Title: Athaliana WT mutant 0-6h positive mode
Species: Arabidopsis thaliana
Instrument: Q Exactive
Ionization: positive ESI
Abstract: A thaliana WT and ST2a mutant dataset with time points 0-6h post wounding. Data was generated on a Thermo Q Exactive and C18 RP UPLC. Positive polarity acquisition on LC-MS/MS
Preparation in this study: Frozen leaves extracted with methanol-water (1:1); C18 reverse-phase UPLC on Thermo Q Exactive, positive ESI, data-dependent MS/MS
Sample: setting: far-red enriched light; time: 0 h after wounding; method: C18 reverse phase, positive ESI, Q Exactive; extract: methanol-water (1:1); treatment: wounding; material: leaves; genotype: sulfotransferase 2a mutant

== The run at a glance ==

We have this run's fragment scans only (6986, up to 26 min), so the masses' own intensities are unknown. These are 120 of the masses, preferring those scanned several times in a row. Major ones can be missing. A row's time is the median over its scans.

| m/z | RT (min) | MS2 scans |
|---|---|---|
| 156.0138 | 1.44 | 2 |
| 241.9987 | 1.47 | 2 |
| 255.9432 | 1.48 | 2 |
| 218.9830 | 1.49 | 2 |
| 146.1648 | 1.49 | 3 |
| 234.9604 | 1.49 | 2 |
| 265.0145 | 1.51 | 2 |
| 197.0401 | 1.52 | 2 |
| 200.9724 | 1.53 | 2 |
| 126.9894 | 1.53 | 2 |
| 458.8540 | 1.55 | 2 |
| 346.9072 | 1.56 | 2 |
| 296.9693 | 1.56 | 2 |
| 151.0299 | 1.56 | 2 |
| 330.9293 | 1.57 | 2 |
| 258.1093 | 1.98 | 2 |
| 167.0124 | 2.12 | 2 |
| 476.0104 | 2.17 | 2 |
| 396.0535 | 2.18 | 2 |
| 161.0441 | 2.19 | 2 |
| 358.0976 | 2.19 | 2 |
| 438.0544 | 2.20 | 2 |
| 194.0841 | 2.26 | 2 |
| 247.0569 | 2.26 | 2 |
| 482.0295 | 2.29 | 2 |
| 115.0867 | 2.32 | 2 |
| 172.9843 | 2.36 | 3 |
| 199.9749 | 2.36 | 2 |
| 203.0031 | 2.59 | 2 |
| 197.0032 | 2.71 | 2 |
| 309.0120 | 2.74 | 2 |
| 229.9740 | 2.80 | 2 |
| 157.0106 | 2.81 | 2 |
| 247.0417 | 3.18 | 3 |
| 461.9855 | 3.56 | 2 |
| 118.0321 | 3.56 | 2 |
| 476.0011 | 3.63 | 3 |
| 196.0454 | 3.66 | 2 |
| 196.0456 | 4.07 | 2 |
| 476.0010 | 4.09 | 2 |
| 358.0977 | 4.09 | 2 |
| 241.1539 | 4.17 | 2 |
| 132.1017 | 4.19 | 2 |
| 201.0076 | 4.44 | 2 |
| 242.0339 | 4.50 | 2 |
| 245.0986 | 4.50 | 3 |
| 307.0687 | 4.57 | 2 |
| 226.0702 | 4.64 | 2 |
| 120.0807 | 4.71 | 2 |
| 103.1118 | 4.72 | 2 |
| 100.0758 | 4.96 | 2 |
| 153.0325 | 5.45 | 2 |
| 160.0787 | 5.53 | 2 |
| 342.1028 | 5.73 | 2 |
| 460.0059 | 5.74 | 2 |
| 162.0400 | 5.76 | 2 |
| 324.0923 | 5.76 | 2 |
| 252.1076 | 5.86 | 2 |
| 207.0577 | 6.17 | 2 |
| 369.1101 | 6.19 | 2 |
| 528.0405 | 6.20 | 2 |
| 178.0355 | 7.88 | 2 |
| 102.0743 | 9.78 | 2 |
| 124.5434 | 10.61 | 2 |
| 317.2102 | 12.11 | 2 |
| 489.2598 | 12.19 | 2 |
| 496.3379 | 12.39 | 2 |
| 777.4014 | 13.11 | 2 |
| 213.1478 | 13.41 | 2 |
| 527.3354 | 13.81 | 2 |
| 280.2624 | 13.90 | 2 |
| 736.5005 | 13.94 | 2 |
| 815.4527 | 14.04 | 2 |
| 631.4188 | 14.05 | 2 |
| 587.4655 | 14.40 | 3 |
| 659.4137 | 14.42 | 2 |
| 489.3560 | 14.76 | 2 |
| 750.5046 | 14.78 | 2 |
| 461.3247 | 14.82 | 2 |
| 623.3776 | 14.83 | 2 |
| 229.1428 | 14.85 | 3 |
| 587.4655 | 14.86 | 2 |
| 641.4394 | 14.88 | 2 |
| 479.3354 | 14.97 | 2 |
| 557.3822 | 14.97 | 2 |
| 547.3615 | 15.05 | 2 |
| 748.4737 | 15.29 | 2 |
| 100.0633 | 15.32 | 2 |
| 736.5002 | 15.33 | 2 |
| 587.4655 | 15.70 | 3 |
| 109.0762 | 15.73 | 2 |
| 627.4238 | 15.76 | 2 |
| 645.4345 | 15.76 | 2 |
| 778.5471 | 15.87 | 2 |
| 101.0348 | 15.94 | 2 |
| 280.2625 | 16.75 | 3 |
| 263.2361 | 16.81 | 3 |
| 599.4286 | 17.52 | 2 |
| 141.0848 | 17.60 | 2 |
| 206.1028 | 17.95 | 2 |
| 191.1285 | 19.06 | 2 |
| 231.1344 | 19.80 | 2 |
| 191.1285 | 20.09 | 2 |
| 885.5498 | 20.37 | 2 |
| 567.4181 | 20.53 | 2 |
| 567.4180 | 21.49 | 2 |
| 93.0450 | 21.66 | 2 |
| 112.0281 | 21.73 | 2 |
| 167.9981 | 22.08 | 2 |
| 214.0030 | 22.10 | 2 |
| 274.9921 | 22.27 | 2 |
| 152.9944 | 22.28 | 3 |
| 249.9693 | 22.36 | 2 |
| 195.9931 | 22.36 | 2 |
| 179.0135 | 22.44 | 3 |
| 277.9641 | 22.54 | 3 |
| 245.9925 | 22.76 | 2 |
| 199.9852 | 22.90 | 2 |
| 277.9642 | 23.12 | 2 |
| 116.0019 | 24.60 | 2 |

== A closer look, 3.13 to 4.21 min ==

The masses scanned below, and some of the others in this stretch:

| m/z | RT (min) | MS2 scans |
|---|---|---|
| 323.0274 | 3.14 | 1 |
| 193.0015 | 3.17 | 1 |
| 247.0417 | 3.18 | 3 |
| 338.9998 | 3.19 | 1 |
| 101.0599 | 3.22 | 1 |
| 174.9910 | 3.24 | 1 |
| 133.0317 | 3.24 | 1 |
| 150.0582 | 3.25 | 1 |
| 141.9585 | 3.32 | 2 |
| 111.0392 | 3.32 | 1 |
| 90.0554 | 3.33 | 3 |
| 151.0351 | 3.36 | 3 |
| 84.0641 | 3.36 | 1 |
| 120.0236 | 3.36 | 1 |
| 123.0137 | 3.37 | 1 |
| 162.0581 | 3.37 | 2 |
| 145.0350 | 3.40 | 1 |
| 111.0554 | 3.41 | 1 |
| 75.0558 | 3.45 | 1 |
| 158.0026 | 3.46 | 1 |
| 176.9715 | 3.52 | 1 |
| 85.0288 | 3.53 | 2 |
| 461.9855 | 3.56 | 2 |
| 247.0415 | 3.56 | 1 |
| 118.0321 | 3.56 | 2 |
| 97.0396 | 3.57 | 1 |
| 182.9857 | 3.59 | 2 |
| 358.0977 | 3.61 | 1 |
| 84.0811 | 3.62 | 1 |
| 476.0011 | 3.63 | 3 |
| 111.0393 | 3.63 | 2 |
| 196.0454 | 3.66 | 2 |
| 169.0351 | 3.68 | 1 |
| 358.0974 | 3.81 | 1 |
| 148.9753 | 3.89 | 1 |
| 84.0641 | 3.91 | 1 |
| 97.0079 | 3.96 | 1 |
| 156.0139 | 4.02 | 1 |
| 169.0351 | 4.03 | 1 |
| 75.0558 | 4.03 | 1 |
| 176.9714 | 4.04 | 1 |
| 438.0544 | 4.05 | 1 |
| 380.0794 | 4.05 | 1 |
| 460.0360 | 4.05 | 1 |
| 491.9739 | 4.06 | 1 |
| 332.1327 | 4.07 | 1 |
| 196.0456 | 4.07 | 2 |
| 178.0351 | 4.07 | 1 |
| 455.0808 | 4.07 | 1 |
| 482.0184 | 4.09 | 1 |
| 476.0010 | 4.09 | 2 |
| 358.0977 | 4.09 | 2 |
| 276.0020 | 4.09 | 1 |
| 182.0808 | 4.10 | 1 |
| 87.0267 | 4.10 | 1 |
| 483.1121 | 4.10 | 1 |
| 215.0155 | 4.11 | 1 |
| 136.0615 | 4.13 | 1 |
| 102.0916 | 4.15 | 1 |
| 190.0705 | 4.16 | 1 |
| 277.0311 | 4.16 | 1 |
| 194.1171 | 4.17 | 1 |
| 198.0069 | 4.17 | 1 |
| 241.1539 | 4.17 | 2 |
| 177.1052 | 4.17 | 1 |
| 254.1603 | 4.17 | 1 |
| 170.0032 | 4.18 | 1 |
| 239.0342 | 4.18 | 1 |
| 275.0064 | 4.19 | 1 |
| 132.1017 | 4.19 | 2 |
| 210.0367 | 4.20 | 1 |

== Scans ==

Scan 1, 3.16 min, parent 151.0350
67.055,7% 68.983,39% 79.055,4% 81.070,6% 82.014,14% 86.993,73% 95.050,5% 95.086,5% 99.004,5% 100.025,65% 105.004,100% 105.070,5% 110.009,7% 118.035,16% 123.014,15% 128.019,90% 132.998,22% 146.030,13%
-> Likely magnesium adduct ion: MgC5H7N2O2+.

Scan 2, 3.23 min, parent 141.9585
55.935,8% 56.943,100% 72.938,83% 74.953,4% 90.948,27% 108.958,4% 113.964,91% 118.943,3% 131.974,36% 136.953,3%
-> Likely inorganic or metal-containing ion.

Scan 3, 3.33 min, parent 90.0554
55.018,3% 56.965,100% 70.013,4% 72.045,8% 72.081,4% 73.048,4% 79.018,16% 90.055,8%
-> Ion formula probably C3H8NO2+. Some main peaks are unassigned, so the spectrum may be mixed.

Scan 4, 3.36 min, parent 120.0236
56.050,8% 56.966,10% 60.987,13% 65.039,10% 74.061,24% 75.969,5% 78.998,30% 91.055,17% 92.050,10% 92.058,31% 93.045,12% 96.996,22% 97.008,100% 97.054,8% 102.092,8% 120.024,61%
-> Small ions: 56.050 C3H6N+. No confident formula. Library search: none.

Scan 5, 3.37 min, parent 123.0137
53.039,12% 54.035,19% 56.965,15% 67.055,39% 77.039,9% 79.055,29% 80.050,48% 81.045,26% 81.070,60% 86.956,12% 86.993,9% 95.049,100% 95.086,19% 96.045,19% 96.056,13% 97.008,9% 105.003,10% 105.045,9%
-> Small ions: 77.039 C6H5+. No confident formula. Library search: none.

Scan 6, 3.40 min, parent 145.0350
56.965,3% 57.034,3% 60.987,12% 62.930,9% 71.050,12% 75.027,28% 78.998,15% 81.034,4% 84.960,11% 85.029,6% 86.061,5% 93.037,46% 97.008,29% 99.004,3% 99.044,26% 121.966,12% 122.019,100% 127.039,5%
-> No confident formula. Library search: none.

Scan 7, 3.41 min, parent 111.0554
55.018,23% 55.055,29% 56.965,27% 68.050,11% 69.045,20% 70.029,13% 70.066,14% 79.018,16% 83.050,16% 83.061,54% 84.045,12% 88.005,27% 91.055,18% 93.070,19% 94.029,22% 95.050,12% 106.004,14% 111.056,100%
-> C5H7N2O+; most likely C5H6N2O as [M+H]+. No structure assigned.
Peak formulas, by exact mass:
m/z 111.056 precursor
m/z 94.029 C5H4NO+ (loss of NH3)
m/z 84.045 C4H6NO+ (loss of HCN)
m/z 83.061 C4H7N2+ (loss of CO)
m/z 70.029 C3H4NO+ (loss of C2H3N)
m/z 69.045 C3H5N2+ (loss of C2H2O)
m/z 68.050 C4H6N+ (loss of HNCO)
m/z 55.055 C4H7+ (loss of CN2O)
m/z 55.018 C3H3O+ (loss of C2H4N2)

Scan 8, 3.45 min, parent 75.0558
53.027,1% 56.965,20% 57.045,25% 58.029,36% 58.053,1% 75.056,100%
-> Ion formula probably C2H7N2O+.
Chance of each structure for C2H6N2O [M+H]+:
Acethydrazide, CC(=O)NN (0.11)
1-hydroxyaziridin-2-amine, NC1CN1O (0.11)
Methylurea, CNC(N)=O (0.06)
3-aminoaziridin-2-ol, NC1NC1O (0.06)
something else (0.66)
Peak formulas, by exact mass:
m/z 75.056 precursor
m/z 58.029 C2H4NO+ (loss of NH3)
m/z 57.045 C2H5N2+ (loss of H2O)

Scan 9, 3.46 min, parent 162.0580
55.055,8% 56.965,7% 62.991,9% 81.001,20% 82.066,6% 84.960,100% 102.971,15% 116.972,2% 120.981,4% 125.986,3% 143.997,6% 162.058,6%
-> Ion formula probably C6H12NO2S+. Some main peaks are unassigned, so the spectrum may be mixed.

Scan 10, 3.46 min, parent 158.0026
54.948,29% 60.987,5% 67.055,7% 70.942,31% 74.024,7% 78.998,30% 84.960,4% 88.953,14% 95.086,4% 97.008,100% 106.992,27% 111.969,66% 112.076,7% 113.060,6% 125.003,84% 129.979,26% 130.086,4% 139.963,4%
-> No confident formula. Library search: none.

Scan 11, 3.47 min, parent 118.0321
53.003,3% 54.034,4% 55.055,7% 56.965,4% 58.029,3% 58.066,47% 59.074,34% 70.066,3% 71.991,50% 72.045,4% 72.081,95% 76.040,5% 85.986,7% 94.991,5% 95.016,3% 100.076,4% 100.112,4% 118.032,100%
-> Losses from the precursor: C2H6O to 71.991. Small ions: 58.066 C3H8N+, 55.055 C4H7+. No confident formula. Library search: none.

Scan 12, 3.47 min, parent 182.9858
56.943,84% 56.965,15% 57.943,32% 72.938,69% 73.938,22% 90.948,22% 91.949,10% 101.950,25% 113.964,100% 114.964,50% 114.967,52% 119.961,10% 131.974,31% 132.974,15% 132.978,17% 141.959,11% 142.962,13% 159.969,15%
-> Likely inorganic or metal-containing ion.

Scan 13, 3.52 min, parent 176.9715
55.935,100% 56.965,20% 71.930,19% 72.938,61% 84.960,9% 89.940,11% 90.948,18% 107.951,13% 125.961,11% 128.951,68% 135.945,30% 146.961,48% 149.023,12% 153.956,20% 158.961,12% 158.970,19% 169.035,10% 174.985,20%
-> Likely inorganic or metal-containing ion.

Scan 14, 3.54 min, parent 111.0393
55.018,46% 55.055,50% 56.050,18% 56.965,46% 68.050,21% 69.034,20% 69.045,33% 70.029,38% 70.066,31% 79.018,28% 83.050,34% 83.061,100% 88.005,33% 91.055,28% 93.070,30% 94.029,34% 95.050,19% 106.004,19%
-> No confident formula. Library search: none.

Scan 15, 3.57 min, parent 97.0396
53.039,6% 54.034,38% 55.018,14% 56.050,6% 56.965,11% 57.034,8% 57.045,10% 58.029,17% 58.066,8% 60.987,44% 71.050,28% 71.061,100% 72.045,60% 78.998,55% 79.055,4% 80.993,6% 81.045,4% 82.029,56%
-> Ion formula probably C4H5N2O+. Some main peaks are unassigned, so the spectrum may be mixed.

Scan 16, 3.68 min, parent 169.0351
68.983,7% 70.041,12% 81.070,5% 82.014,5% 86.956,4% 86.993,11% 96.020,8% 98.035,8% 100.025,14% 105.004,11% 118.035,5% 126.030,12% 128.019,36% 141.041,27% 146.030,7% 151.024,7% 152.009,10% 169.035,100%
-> Ion formula C5H5N4O3+; adduct and structure open.

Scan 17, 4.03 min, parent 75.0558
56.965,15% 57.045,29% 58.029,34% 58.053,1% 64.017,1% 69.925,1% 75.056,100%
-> Ion formula probably C2H7N2O+.
Chance of each structure for C2H6N2O [M+H]+:
Acethydrazide, CC(=O)NN (0.11)
1-hydroxyaziridin-2-amine, NC1CN1O (0.11)
Methylurea, CNC(N)=O (0.06)
3-aminoaziridin-2-ol, NC1NC1O (0.06)
something else (0.66)
Peak formulas, by exact mass:
m/z 75.056 precursor
m/z 58.029 C2H4NO+ (loss of NH3)
m/z 57.045 C2H5N2+ (loss of H2O)

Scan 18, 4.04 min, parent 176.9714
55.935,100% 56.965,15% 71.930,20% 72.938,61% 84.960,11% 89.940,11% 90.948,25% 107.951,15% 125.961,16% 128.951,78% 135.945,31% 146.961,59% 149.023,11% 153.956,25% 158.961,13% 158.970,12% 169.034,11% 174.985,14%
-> Likely inorganic or metal-containing ion.

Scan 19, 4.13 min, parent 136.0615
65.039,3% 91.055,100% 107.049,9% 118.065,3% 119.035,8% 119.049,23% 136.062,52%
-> Ion formula C5H6N5+; adduct and structure open. Some main peaks are unassigned, so the spectrum may be mixed.

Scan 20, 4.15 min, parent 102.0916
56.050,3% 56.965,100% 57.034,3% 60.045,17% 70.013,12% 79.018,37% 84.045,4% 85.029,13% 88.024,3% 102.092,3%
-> Ion formula probably C5H12NO+. Another ion of the same compound would help confirm this. Some main peaks are unassigned, so the spectrum may be mixed.

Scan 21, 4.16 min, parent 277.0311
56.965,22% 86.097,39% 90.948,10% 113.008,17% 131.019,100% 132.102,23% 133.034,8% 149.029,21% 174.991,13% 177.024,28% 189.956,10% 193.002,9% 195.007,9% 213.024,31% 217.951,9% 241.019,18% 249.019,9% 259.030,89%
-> No confident formula. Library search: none.

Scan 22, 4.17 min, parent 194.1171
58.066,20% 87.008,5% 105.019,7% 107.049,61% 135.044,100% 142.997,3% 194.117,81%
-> Tentatively (4-carboxyphenyl)methyl-trimethylazanium, C[N+](C)(C)Cc1ccc(C(=O)O)cc1 or a related isomer (C11H16NO2, [M]+).
Chance of each structure for C11H16NO2 [M]+:
(4-carboxyphenyl)methyl-trimethylazanium, C[N+](C)(C)Cc1ccc(C(=O)O)cc1 (0.48)
(3-carboxyphenyl)methyl-trimethylazanium, C[N+](C)(C)Cc1cccc(C(=O)O)c1 (0.06)
something else (0.46)
Peak formulas, by exact mass:
m/z 194.117 precursor
m/z 135.044 C8H7O2+ (loss of C3H9N)
m/z 107.049 C7H7O+ (loss of C4H9NO)
m/z 58.066 C3H8N+ (loss of C8H8O2)

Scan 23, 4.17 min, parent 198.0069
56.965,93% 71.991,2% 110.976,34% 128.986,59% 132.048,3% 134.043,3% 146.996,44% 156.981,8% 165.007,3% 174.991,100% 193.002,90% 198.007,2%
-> Likely calcium adduct ion: CaC6H8NO4+.

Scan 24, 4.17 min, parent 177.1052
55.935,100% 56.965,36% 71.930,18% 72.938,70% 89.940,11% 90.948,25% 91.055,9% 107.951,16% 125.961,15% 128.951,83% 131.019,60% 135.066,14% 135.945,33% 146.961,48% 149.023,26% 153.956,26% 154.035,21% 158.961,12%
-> No confident formula. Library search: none.

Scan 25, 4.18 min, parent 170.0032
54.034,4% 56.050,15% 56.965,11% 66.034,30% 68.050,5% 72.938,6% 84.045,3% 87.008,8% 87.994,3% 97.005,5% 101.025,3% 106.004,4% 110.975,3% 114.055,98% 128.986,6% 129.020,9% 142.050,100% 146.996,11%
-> Small ions: 66.034 C4H4N+. No confident formula. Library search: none.

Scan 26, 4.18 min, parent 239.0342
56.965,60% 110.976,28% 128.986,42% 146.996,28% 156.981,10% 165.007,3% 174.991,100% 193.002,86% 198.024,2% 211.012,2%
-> Likely calcium adduct ion: CaC8H11N2O4+.

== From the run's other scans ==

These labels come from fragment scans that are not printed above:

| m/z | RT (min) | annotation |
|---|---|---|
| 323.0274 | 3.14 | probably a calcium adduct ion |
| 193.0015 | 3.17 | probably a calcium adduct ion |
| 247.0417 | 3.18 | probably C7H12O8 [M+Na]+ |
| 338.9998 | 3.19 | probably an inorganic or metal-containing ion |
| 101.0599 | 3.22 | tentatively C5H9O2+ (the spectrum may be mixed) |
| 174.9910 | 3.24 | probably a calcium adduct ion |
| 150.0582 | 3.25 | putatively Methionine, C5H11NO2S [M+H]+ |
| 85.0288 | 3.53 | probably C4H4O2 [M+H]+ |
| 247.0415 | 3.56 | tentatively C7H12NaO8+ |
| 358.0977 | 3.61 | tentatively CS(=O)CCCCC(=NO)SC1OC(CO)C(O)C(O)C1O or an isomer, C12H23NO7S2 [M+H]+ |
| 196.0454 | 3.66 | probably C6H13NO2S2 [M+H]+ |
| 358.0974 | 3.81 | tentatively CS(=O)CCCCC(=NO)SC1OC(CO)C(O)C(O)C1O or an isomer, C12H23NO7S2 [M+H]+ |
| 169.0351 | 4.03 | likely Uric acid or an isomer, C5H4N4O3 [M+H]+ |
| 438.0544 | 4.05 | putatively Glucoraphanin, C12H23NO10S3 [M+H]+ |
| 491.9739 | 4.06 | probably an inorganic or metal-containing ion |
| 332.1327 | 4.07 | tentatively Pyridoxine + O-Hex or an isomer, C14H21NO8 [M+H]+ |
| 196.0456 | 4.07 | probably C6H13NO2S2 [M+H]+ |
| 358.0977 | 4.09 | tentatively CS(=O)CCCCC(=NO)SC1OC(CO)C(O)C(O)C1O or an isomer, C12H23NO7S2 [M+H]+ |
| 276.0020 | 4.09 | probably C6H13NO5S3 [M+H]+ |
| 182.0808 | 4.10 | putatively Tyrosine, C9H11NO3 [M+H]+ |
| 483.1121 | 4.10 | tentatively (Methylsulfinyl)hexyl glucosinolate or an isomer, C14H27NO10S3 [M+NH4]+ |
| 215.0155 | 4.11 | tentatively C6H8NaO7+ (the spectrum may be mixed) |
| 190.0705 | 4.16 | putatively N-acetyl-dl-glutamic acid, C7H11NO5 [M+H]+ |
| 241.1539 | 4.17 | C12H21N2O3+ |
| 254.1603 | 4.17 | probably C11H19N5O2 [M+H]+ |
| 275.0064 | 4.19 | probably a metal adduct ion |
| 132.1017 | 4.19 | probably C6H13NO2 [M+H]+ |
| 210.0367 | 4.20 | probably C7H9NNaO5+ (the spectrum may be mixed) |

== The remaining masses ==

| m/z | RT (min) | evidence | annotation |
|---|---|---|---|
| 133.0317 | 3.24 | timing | probably [M+H-NH3]+ of the molecule that gives 150.0582 (putatively Methionine) |
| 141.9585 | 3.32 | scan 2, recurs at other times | probably an inorganic or metal-containing ion (perhaps background, or a peak's tail) |
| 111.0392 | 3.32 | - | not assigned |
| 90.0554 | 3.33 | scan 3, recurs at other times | tentatively C3H8NO2+ (the spectrum may be mixed) (perhaps background, or a peak's tail) |
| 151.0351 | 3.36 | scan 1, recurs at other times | probably a magnesium adduct ion (perhaps background, or a peak's tail) |
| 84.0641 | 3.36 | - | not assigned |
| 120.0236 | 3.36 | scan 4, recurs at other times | not assigned (perhaps background, or a peak's tail) |
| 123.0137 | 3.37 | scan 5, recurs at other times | not assigned (perhaps background, or a peak's tail) |
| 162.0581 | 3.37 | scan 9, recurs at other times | tentatively C6H12NO2S+ (the spectrum may be mixed) (perhaps background, or a peak's tail) |
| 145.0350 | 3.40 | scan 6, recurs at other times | not assigned (perhaps background, or a peak's tail) |
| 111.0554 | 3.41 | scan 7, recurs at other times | probably C5H6N2O [M+H]+ (perhaps background, or a peak's tail) |
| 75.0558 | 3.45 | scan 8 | tentatively C2H7N2O+ |
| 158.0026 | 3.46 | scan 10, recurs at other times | not assigned (perhaps background, or a peak's tail) |
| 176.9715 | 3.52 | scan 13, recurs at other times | probably an inorganic or metal-containing ion (perhaps background, or a peak's tail) |
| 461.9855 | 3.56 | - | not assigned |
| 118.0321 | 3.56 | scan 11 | not assigned |
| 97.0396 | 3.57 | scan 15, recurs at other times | tentatively C4H5N2O+ (the spectrum may be mixed) (perhaps background, or a peak's tail) |
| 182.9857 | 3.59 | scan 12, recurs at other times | probably an inorganic or metal-containing ion (perhaps background, or a peak's tail) |
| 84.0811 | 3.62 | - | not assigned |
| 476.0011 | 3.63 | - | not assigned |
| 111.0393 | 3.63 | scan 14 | not assigned |
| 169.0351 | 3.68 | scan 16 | probably C5H5N4O3+ |
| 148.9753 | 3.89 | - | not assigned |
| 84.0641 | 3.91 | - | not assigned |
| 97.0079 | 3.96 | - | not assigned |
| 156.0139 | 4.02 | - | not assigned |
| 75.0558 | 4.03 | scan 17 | tentatively C2H7N2O+ |
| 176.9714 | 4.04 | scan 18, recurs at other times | probably an inorganic or metal-containing ion (perhaps background, or a peak's tail) |
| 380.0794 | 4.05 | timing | probably [M+Na]+ of the molecule that gives 358.0977 (tentatively CS(=O)CCCCC(=NO)SC1OC(CO)C(O)C(O)C1O or an isomer) |
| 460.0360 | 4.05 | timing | probably [M+Na]+ of the molecule that gives 438.0544 (putatively Glucoraphanin) |
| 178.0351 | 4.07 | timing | probably [M+H-H2O]+ of the molecule that gives 196.0456 (C6H13NO2S2) |
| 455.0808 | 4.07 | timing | probably [M+NH4]+ of the molecule that gives 438.0544 (putatively Glucoraphanin) |
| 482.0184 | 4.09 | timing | probably [M+2Na-H]+ of the molecule that gives 438.0544 (putatively Glucoraphanin) |
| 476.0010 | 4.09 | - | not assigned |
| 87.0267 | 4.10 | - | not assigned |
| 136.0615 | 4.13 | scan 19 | probably C5H6N5+ (the spectrum may be mixed) |
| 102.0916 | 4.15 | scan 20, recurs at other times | tentatively C5H12NO+ (the spectrum may be mixed) (perhaps background, or a peak's tail) |
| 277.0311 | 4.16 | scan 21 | not assigned |
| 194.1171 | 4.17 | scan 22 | tentatively (4-carboxyphenyl)methyl-trimethylazanium or an isomer, C11H16NO2 [M]+, usually a lab contaminant |
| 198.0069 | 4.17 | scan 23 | probably a calcium adduct ion |
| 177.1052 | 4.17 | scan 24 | not assigned |
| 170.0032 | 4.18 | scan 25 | not assigned |
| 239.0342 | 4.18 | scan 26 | probably a calcium adduct ion |

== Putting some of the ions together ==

- At 3.25 min, 2 masses probably come from one molecule, putatively Methionine (C5H11NO2S): 150.0582 [M+H]+ and 133.0317 [M+H-NH3]+.
- At 4.05 min, 4 masses probably come from one molecule, putatively Glucoraphanin (C12H23NO10S3): 438.0544 [M+H]+, 460.0360 [M+Na]+, 455.0808 [M+NH4]+ and 482.0184 [M+2Na-H]+.
- At 4.07 min, 2 masses probably come from one molecule, C6H13NO2S2: 196.0456 [M+H]+ and 178.0351 [M+H-H2O]+.
- At 4.09 min, 2 masses probably come from one molecule, tentatively CS(=O)CCCCC(=NO)SC1OC(CO)C(O)C(O)C1O or an isomer (C12H23NO7S2): 358.0977 [M+H]+ and 380.0794 [M+Na]+.